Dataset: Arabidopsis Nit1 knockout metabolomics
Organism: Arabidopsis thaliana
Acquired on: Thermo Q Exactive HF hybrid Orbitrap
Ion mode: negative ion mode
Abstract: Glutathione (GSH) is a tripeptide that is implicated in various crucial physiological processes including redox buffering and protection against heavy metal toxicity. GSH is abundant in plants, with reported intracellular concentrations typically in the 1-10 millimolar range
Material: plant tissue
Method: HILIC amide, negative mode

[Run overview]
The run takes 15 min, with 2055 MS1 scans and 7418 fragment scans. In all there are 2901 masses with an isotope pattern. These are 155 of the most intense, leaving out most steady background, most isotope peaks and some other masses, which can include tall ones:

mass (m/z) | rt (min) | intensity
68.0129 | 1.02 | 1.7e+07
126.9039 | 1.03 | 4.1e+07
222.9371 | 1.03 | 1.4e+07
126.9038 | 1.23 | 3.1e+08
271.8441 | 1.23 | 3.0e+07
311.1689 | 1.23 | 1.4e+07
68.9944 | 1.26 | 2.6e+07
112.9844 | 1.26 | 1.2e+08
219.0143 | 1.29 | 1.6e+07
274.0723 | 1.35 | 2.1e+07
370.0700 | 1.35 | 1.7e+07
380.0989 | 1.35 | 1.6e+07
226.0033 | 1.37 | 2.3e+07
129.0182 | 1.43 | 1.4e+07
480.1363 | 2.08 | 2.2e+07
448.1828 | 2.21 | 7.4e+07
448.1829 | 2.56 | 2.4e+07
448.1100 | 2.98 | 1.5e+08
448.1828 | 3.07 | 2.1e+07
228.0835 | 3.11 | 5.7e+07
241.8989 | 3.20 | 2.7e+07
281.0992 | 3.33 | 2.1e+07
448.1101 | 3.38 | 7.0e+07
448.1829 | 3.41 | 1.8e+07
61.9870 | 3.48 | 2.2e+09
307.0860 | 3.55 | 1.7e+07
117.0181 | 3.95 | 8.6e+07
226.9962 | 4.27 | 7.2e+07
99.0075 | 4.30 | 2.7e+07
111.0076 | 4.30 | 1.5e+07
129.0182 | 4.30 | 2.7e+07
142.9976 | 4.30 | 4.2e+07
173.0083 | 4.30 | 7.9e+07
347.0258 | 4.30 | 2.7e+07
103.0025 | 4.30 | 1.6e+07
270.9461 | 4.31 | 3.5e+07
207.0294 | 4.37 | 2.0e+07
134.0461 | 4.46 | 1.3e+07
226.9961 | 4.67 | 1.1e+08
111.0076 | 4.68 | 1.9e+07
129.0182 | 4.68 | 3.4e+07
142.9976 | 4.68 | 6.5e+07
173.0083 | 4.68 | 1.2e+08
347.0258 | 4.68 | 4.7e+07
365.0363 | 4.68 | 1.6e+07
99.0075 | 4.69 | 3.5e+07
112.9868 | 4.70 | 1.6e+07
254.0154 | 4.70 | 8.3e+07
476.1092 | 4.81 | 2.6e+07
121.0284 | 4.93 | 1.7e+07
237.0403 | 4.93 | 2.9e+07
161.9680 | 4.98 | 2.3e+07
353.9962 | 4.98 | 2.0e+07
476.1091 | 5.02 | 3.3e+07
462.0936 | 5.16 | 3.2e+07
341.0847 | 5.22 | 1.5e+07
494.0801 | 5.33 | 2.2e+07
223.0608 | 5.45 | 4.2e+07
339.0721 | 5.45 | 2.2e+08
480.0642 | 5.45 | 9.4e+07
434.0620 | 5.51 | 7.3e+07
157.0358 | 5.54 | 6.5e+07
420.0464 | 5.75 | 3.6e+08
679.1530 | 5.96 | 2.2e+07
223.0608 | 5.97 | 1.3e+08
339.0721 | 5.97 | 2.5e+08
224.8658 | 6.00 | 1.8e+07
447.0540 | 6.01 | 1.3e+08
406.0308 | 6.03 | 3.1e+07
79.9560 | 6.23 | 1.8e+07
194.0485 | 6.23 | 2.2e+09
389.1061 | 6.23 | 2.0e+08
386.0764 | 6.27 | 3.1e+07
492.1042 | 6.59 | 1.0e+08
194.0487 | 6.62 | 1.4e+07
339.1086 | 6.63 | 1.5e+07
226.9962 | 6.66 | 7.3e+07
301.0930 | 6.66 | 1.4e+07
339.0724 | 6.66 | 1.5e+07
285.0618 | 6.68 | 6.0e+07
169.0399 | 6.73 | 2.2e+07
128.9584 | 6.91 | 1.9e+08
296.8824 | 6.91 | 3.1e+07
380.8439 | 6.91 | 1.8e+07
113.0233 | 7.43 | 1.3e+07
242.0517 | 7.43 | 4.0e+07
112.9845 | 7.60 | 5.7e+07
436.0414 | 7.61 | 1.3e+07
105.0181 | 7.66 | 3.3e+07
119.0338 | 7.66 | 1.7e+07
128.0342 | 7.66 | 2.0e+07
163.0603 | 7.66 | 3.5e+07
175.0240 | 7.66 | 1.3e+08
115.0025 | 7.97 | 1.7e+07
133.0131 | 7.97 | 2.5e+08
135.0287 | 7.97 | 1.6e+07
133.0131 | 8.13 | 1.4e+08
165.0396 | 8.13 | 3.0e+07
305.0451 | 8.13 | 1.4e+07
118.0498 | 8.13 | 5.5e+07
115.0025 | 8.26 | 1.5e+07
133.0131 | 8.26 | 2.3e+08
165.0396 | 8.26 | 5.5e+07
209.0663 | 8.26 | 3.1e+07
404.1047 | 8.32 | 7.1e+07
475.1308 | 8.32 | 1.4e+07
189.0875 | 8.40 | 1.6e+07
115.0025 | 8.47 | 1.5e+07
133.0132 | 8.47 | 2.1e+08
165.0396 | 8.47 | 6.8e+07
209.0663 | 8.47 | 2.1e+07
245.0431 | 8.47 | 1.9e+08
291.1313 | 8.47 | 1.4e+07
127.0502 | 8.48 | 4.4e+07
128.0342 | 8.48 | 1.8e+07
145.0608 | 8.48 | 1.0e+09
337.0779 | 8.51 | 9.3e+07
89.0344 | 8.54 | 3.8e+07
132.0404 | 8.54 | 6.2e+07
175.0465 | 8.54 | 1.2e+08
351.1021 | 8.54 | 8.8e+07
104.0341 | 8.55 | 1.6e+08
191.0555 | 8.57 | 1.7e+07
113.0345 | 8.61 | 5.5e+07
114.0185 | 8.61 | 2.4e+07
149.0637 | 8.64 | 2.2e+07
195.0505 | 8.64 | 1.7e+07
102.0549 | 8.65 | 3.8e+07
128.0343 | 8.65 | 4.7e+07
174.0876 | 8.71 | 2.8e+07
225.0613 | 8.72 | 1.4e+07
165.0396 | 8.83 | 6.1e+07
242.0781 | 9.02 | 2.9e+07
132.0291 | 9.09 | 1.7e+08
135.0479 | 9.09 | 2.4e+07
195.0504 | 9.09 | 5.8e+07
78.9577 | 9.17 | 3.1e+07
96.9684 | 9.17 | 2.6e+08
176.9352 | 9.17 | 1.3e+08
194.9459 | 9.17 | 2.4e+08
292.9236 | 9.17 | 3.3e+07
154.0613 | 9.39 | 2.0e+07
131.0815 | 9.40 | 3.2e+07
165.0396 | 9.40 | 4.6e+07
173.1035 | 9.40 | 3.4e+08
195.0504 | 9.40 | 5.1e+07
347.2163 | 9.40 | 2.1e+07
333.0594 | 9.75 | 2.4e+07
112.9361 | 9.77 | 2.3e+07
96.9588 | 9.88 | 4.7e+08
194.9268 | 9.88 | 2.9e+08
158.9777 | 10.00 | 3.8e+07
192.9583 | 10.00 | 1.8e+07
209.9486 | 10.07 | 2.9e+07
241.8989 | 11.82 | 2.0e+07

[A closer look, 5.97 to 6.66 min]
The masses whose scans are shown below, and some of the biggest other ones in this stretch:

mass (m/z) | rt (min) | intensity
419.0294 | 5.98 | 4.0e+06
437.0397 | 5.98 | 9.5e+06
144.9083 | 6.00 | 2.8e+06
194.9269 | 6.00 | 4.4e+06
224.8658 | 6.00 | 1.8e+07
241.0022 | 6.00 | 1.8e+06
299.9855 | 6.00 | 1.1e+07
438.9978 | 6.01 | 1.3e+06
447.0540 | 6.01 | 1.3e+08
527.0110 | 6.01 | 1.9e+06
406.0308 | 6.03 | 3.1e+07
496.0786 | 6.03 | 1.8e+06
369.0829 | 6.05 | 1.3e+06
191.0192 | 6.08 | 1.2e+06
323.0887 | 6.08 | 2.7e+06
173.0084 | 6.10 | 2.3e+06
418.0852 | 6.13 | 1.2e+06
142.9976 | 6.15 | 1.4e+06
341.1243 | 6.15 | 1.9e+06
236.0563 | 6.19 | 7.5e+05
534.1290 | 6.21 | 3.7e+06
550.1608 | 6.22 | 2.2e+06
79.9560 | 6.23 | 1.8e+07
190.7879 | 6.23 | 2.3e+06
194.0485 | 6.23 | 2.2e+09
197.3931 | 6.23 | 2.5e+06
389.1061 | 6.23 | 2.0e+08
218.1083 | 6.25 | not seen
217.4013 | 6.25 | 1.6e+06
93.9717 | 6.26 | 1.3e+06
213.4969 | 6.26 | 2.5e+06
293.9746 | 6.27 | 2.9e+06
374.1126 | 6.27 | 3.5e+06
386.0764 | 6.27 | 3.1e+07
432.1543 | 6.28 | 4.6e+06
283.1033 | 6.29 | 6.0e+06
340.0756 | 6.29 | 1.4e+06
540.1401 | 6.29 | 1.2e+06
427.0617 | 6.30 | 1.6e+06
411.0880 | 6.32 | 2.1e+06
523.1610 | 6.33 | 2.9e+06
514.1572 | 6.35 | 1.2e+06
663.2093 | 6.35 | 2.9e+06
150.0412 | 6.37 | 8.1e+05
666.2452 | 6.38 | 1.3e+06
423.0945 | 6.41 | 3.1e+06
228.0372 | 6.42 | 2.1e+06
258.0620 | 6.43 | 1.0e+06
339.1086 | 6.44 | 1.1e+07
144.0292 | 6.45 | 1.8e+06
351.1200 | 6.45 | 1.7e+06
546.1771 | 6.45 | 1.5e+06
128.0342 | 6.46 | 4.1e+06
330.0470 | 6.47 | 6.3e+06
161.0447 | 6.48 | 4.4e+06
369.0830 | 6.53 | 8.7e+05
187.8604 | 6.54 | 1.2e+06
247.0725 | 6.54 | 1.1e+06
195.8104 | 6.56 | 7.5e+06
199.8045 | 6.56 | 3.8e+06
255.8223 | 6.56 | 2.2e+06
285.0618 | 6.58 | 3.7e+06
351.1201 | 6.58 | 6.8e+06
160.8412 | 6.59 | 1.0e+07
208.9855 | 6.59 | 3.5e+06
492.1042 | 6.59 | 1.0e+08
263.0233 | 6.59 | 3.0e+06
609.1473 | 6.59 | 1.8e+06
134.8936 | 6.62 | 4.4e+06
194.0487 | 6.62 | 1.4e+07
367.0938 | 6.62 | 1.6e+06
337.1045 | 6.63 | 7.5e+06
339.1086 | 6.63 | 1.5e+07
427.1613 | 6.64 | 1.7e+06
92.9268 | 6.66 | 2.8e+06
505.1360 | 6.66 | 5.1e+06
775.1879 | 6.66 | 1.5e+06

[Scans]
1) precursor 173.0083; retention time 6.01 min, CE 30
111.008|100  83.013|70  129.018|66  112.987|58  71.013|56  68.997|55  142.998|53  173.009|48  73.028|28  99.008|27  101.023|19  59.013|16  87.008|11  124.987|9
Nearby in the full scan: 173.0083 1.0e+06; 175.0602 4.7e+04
The ion is C6H5O6-. Estimated probability 0.92.
Annotated peaks:
m/z 59.013 C2H3O2-
m/z 68.997 C3HO2-
m/z 71.013 C3H3O2-
m/z 73.028 C3H5O2- (C3O4 lost)
m/z 83.013 C4H3O2- (C2H2O4 lost)
m/z 87.008 C3H3O3- (C3H2O3 lost)
m/z 99.008 C4H3O3- (C2H2O3 lost)
m/z 101.023 C4H5O3- (C2O3 lost)
m/z 111.008 C5H3O3- (CH2O3 lost)
m/z 112.987 C4HO4- (C2H4O2 lost)
m/z 129.018 C5H5O4- (CO2 lost)
m/z 142.998 C5H3O5- (CH2O lost)
m/z 173.009 precursor

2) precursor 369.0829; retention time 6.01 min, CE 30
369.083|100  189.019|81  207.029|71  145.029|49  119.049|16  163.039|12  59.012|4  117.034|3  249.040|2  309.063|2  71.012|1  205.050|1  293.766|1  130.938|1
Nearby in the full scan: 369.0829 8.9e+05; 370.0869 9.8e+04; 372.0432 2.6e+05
C16H17O10-; most likely C16H18O10 as [M-H]-. No structure assigned. Estimated probability 0.99.
Annotated peaks:
m/z 59.012 C2H3O2-
m/z 117.034 C8H5O-
m/z 119.049 C8H7O-
m/z 145.029 C9H5O2-
m/z 163.039 C9H7O3-
m/z 207.029 C10H7O5-
m/z 369.083 precursor

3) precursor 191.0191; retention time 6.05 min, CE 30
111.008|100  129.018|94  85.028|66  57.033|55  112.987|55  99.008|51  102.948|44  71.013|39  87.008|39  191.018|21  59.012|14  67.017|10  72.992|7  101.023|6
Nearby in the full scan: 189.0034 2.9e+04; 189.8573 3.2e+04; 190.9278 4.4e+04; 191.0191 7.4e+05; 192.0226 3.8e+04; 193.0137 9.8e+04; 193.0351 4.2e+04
The ion is C6H7O7-. Estimated probability 0.96.
Annotated peaks:
m/z 57.033 C3H5O-
m/z 59.012 C2H3O2-
m/z 67.017 C4H3O-
m/z 71.013 C3H3O2-
m/z 72.992 C2HO3-
m/z 85.028 C4H5O2-
m/z 87.008 C3H3O3-
m/z 99.008 C4H3O3- (C2H4O4 lost)
m/z 101.023 C4H5O3- (C2H2O4 lost)
m/z 111.008 C5H3O3- (CH4O4 lost)
m/z 112.987 C4HO4- (C2H6O3 lost)
m/z 129.018 C5H5O4- (CH2O3 lost)
m/z 191.018 precursor

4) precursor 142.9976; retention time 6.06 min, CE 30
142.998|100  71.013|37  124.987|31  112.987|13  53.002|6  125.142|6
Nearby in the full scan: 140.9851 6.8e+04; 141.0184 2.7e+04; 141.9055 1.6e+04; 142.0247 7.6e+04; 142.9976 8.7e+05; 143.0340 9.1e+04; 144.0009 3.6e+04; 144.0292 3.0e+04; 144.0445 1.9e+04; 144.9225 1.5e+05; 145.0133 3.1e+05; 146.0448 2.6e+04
The ion is C5H3O5-. Estimated probability 0.91.
Annotated peaks:
m/z 53.002 C3HO- (C2H2O4 lost)
m/z 71.013 C3H3O2- (C2O3 lost)
m/z 112.987 C4HO4- (CH2O lost)
m/z 142.998 precursor

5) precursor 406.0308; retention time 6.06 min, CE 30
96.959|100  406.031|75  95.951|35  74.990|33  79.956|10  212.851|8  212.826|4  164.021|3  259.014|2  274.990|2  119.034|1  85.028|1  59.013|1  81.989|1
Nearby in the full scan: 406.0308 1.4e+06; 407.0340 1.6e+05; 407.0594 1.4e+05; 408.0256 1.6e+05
C11H21NO9S3, seen as [M-H]-. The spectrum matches 3-Methylthio-n-propyl glucosinolate, CSCCCC(=NOS(=O)(=O)O)SC1OC(CO)C(O)C(O)C1O (MSI level 2).
Annotated peaks:
m/z 74.990 C2H3OS-
m/z 85.028 C4H5O2-
m/z 96.959 HO4S- hydrogen sulfate
m/z 164.021 C5H10NOS2-
m/z 406.031 precursor

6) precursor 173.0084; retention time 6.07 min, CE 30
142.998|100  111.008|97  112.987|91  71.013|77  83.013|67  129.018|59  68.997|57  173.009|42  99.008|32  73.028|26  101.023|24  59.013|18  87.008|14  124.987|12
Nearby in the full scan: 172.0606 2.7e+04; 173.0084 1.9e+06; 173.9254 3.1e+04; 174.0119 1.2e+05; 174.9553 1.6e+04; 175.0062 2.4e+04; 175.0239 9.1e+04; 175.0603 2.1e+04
The ion is C6H5O6-. Estimated probability 1.00.
Annotated peaks:
m/z 59.013 C2H3O2-
m/z 68.997 C3HO2-
m/z 71.013 C3H3O2-
m/z 73.028 C3H5O2- (C3O4 lost)
m/z 83.013 C4H3O2- (C2H2O4 lost)
m/z 87.008 C3H3O3- (C3H2O3 lost)
m/z 99.008 C4H3O3- (C2H2O3 lost)
m/z 101.023 C4H5O3- (C2O3 lost)
m/z 111.008 C5H3O3- (CH2O3 lost)
m/z 112.987 C4HO4- (C2H4O2 lost)
m/z 129.018 C5H5O4- (CO2 lost)
m/z 142.998 C5H3O5- (CH2O lost)
m/z 173.009 precursor

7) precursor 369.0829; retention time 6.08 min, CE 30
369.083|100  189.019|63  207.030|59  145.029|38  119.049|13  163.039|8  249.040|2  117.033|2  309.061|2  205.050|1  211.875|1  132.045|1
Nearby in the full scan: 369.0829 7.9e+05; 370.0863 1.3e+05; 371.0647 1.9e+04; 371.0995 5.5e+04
C16H17O10-; most likely C16H18O10 as [M-H]-. No structure assigned. Estimated probability 0.99.
Annotated peaks:
m/z 119.049 C8H7O-
m/z 145.029 C9H5O2-
m/z 163.039 C9H7O3-
m/z 207.030 C10H7O5-
m/z 369.083 precursor

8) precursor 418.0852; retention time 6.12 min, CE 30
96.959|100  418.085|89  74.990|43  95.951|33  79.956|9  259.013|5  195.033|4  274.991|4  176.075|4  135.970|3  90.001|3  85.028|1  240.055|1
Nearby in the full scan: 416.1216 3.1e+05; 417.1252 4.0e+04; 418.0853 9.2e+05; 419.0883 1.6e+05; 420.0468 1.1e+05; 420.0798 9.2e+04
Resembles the [M-H]- spectrum of 2-Hydroxy-3-butenyl-glucosinolate (C=CC(O)CC(=NOS(=O)(=O)O)SC1OC(CO)C(O)C(O)C1O, m/z 388.0378); the precursor differs by +C2H6. That gives C13H25NO10S2 ([M-H]-). Treat the relationship as a lead only.
Annotated peaks:
m/z 74.990 C2H3OS-
m/z 90.001 C2H4NOS-
m/z 96.959 HO4S-
m/z 135.970 C2H2NO4S-
m/z 176.075 C7H14NO2S-
m/z 259.013 C6H11O9S-
m/z 418.085 precursor

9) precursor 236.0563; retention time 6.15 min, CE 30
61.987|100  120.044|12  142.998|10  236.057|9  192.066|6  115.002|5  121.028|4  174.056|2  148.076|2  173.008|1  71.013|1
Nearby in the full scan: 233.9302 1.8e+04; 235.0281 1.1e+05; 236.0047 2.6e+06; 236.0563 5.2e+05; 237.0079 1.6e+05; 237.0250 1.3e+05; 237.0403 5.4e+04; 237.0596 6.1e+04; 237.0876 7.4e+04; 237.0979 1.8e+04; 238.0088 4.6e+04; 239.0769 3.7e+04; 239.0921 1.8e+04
The ion is C11H10NO5-. Estimated probability 0.99.
Annotated peaks:
m/z 115.002 C4H3O4-
m/z 120.044 C7H6NO-
m/z 142.998 C5H3O5- (C6H7N lost)
m/z 192.066 C10H10NO3- (CO2 lost)
m/z 236.057 precursor

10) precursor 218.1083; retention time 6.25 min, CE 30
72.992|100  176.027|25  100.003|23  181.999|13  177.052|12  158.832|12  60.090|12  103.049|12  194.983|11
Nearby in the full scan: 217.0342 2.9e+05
Not annotated.

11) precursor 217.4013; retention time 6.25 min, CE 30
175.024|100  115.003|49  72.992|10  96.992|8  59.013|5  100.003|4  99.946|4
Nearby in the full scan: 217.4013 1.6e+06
Unassigned.

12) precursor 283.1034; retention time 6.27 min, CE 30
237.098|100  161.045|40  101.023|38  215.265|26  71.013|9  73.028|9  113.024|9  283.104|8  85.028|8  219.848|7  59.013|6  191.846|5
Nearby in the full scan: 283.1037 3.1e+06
The ion is C10H19O9-. Estimated probability 1.00.
Annotated peaks:
m/z 59.013 C2H3O2-
m/z 71.013 C3H3O2-
m/z 73.028 C3H5O2-
m/z 85.028 C4H5O2-
m/z 101.023 C4H5O3-
m/z 113.024 C5H5O3-
m/z 161.045 C6H9O5-
m/z 237.098 C9H17O7- (CH2O2 lost)

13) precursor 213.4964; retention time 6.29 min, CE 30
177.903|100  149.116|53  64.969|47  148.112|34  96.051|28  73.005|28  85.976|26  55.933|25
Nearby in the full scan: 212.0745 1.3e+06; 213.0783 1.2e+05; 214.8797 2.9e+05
No confident match or formula.

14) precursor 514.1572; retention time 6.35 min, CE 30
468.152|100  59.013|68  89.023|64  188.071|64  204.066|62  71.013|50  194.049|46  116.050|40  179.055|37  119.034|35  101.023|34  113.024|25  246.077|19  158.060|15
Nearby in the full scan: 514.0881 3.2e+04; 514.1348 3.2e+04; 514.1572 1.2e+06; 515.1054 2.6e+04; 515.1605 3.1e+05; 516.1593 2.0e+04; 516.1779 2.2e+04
The ion is C22H28NO13-. Estimated probability 0.94.
Annotated peaks:
m/z 59.013 C2H3O2-
m/z 71.013 C3H3O2-
m/z 89.023 C3H5O3-
m/z 101.023 C4H5O3-
m/z 113.024 C5H5O3-
m/z 116.050 C8H6N-
m/z 119.034 C4H7O4-
m/z 158.060 C10H8NO-
m/z 179.055 C6H11O6-
m/z 188.071 C11H10NO2-
m/z 204.066 C11H10NO3-
m/z 246.077 C13H12NO4-
m/z 468.152 C21H26NO11- (CH2O2 lost)

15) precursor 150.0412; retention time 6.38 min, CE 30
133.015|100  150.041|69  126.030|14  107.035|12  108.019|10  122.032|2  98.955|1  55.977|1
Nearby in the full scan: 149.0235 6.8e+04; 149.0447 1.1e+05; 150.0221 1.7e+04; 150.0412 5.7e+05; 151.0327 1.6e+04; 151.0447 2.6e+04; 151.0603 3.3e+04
The ion is C5H4N5O-. Estimated probability 1.00.
Annotated peaks:
m/z 107.035 C4H3N4- (HNCO lost)
m/z 108.019 C4H2N3O- (CH2N2 lost)
m/z 150.041 precursor

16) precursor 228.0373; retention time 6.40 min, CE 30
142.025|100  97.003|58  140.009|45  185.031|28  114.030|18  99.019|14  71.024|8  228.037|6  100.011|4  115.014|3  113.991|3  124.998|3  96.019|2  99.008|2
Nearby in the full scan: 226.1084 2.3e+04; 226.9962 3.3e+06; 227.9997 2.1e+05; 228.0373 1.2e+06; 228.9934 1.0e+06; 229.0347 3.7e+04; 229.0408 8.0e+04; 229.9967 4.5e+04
Tentative composition C6H6N5O5-. Estimated probability 0.71.
Annotated peaks:
m/z 71.024 C2H3N2O-
m/z 97.003 C3HN2O2-
m/z 99.019 C3H3N2O2-
m/z 114.030 C3H4N3O2-
m/z 140.009 C4H2N3O3- (C2H4N2O2 lost)
m/z 142.025 C4H4N3O3- (C2H2N2O2 lost)
m/z 185.031 C5H5N4O4- (HNCO lost)
m/z 228.037 precursor

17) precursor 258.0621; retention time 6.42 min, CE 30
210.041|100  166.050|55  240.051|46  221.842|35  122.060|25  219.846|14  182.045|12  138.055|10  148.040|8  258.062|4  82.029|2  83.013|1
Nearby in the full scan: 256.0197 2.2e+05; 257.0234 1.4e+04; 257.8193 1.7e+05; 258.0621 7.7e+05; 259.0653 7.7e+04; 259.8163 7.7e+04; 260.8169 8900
Tentative composition C10H12NO7-. Estimated probability 0.50.
Annotated peaks:
m/z 122.060 C7H8NO-
m/z 138.055 C7H8NO2-
m/z 148.040 C8H6NO2-
m/z 166.050 C8H8NO3- (C2H4O4 lost)
m/z 182.045 C8H8NO4- (C2H4O3 lost)
m/z 210.041 C9H8NO5- (CH4O2 lost)
m/z 240.051 C10H10NO6- (H2O lost)
m/z 258.062 precursor

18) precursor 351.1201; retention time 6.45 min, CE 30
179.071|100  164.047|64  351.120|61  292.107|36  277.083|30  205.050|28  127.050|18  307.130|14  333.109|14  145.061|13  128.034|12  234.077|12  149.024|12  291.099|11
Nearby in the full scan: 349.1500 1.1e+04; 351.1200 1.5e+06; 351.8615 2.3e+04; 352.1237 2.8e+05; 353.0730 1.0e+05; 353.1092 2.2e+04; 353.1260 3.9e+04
The ion is C16H19N2O7-. Estimated probability 1.00.
Annotated peaks:
m/z 127.050 C5H7N2O2-
m/z 128.034 C5H6NO3-
m/z 145.061 C5H9N2O3-
m/z 149.024 C8H5O3-
m/z 179.071 C10H11O3-
m/z 205.050 C11H9O4-
m/z 277.083 C13H13N2O5- (C3H6O2 lost)
m/z 307.130 C15H19N2O5- (CO2 lost)
m/z 333.109 C16H17N2O6- (H2O lost)
m/z 351.120 precursor

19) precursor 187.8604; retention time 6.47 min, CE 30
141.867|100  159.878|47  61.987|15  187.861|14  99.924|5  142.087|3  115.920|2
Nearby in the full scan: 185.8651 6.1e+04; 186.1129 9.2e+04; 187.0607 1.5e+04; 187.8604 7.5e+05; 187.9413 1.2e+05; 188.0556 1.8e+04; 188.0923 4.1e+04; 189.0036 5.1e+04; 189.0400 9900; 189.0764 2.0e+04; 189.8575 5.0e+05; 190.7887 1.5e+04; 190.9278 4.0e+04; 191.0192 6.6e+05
Reads as inorganic or metal-containing ion. Estimated probability 0.80.

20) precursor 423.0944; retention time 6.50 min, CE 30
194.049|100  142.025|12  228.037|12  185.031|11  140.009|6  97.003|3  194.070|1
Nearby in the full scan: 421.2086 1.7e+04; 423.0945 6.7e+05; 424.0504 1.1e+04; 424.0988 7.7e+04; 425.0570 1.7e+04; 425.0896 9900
Tentative formulas, best first: C20H15N4O7-, score 0.15.

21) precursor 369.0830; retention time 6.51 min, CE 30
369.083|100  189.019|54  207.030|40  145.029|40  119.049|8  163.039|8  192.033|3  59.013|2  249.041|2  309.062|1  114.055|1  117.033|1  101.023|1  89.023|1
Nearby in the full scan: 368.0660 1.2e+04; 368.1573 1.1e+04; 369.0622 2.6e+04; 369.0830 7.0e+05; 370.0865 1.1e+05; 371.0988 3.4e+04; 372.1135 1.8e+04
C16H17O10-; most likely C16H18O10 as [M-H]-. No structure assigned. Estimated probability 0.99.
Annotated peaks:
m/z 59.013 C2H3O2-
m/z 119.049 C8H7O-
m/z 145.029 C9H5O2-
m/z 163.039 C9H7O3-
m/z 207.030 C10H7O5-
m/z 249.041 C12H9O6-
m/z 369.083 precursor

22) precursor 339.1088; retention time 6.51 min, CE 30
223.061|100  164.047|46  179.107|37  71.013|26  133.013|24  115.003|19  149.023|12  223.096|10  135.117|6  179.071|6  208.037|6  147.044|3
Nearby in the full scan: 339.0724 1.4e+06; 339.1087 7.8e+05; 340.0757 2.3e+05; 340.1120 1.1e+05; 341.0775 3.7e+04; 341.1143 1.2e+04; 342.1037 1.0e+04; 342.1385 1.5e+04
C16H19O8-; most likely C16H20O8 as [M-H]-. No structure assigned. Estimated probability 0.86. The spectrum may be mixed.
Annotated peaks:
m/z 71.013 C3H3O2-
m/z 115.003 C4H3O4-
m/z 133.013 C4H5O5-
m/z 135.117 C10H15-
m/z 149.023 C8H5O3-
m/z 179.071 C10H11O3-
m/z 179.107 C11H15O2-
m/z 223.061 C11H11O5-
m/z 223.096 C12H15O4-

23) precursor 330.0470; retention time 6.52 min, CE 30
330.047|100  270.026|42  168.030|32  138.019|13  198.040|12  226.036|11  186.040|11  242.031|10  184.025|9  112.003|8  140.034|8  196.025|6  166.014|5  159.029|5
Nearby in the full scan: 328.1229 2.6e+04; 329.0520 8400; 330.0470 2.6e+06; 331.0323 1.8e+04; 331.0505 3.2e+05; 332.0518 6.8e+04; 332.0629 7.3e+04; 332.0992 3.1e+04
Losses from the precursor: C2H4O2 to 270.026. Small ions: 112.003 C4H2NO3-.

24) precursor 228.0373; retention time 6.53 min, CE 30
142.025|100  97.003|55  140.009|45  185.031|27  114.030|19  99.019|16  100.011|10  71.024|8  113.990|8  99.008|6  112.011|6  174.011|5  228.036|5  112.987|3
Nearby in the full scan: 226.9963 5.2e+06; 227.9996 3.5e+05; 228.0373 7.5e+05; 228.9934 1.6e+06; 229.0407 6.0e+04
Tentative composition C6H6N5O5-. Estimated probability 0.71.
Annotated peaks:
m/z 71.024 C2H3N2O-
m/z 97.003 C3HN2O2-
m/z 99.019 C3H3N2O2-
m/z 114.030 C3H4N3O2-
m/z 140.009 C4H2N3O3- (C2H4N2O2 lost)
m/z 142.025 C4H4N3O3- (C2H2N2O2 lost)
m/z 185.031 C5H5N4O4- (HNCO lost)
m/z 228.036 precursor

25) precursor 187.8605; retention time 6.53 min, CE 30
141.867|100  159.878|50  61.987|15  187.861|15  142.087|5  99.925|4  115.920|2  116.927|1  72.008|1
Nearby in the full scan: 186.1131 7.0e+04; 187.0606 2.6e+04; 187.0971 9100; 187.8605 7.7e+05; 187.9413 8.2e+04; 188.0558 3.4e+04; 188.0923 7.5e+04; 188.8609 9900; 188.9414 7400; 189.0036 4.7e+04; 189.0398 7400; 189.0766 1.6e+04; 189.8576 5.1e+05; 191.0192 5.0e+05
Reads as inorganic or metal-containing ion. Estimated probability 0.80.

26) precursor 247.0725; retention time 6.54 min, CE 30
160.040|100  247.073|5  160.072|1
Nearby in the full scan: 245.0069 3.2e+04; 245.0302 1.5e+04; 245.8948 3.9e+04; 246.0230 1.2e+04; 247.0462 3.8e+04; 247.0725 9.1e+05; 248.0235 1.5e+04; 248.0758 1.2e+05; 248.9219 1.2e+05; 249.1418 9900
C12H11N2O4-; most likely C12H12N2O4 as [M-H]-. No structure assigned. Estimated probability 0.99.
Annotated peaks:
m/z 160.040 C9H6NO2- (C3H5NO2 lost)
m/z 247.073 precursor

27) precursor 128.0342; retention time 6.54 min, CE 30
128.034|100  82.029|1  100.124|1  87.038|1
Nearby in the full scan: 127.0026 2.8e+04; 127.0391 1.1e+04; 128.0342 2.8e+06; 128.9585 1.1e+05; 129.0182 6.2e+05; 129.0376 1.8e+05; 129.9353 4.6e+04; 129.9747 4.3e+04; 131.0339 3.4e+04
Tentative composition C5H6NO3-.

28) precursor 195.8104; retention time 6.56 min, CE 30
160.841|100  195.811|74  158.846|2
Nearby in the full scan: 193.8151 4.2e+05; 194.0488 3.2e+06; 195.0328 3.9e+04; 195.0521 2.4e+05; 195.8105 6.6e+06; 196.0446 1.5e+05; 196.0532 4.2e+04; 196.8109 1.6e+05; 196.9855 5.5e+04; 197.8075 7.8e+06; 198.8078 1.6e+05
Reads as inorganic or metal-containing ion. Estimated probability 0.80.

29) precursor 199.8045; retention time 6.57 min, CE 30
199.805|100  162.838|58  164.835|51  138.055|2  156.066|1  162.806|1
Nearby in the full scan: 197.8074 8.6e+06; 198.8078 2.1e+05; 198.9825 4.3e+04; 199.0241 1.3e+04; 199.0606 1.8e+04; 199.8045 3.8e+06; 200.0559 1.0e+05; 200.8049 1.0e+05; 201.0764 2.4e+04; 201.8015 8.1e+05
Reads as inorganic or metal-containing ion. A better scan would help confirm this. Estimated probability 0.78.

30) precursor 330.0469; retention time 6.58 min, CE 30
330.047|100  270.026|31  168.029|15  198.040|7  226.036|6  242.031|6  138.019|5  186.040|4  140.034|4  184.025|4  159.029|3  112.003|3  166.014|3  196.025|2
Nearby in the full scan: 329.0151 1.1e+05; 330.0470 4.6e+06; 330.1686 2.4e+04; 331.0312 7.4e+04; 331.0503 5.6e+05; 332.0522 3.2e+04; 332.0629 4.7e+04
Small ions: 112.003 C4H2NO3-.

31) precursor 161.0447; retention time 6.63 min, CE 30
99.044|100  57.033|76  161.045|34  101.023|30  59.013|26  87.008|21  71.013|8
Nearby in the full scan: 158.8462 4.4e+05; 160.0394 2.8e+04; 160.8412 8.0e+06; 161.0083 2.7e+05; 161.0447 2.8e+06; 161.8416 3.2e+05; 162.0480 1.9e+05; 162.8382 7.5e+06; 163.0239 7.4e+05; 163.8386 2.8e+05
The ion is C6H9O5-. Estimated probability 1.00. Class: Fatty Acyls.
Annotated peaks:
m/z 57.033 C3H5O-
m/z 59.013 C2H3O2-
m/z 71.013 C3H3O2- (C3H6O3 lost)
m/z 87.008 C3H3O3- (C3H6O2 lost)
m/z 99.044 C5H7O2- (CH2O3 lost)
m/z 101.023 C4H5O3- (C2H4O2 lost)
m/z 161.045 precursor

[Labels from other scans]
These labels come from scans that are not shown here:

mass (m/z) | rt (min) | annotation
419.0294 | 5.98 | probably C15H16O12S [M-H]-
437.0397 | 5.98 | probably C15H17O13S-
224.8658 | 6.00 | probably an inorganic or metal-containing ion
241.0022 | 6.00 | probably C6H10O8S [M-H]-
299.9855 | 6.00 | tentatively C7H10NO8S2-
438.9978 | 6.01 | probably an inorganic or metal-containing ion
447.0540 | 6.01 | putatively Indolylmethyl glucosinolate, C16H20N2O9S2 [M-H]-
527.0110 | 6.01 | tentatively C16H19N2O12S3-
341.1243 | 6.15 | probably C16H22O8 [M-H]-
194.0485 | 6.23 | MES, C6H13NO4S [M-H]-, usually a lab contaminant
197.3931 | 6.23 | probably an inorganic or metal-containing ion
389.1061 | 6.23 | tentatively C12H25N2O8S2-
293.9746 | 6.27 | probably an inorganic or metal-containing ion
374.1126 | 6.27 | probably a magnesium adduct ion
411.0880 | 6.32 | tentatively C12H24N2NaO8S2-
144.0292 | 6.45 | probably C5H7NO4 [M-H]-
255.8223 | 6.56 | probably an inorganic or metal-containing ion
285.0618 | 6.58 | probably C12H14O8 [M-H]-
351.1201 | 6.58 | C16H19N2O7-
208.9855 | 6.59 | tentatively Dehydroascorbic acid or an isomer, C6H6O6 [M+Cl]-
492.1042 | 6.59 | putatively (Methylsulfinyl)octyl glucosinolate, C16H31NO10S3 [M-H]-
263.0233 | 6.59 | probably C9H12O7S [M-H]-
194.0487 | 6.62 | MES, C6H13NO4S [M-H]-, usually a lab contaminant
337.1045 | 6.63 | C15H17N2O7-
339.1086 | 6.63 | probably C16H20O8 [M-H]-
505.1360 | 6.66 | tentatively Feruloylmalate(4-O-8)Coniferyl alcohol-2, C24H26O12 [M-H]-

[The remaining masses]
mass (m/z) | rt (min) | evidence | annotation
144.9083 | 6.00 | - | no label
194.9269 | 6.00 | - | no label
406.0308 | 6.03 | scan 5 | putatively 3-Methylthio-n-propyl glucosinolate, C11H21NO9S3 [M-H]-
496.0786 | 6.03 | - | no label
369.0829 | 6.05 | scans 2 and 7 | probably C16H18O10 [M-H]-
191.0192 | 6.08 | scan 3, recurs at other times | C6H7O7- (perhaps background, or a peak's tail)
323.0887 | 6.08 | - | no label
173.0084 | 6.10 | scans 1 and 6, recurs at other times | C6H5O6- (perhaps background, or a peak's tail)
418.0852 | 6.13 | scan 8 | probably C13H25NO10S2 [M-H]-
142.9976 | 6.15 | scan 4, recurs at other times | C5H3O5- (perhaps background, or a peak's tail)
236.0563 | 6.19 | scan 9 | C11H10NO5-
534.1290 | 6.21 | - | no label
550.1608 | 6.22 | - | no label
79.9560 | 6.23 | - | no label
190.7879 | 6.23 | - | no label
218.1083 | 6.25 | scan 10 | no label
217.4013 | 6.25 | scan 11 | no label
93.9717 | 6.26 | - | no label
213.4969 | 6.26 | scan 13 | no label
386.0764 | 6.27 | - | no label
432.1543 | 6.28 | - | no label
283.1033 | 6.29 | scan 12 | C10H19O9-
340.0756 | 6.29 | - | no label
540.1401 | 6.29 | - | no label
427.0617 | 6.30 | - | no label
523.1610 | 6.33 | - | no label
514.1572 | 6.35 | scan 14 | C22H28NO13-
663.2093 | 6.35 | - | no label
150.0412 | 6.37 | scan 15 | C5H4N5O-
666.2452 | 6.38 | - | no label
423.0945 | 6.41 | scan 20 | no label
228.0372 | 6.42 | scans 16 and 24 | tentatively C6H6N5O5-
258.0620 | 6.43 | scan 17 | tentatively C10H12NO7-
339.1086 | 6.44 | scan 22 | probably C16H20O8 [M-H]- (the spectrum may be mixed)
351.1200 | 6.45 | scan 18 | C16H19N2O7-
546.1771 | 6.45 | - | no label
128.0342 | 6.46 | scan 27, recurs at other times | tentatively C5H6NO3- (perhaps background, or a peak's tail)
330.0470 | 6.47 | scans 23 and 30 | no label
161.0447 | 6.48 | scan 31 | C6H9O5-
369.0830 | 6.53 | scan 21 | probably C16H18O10 [M-H]-
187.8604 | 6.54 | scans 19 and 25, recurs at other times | probably an inorganic or metal-containing ion (perhaps background, or a peak's tail)
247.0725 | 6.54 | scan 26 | probably C12H12N2O4 [M-H]-
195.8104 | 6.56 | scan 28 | probably an inorganic or metal-containing ion
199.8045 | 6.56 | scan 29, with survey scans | probably an isotope peak of 197.8074
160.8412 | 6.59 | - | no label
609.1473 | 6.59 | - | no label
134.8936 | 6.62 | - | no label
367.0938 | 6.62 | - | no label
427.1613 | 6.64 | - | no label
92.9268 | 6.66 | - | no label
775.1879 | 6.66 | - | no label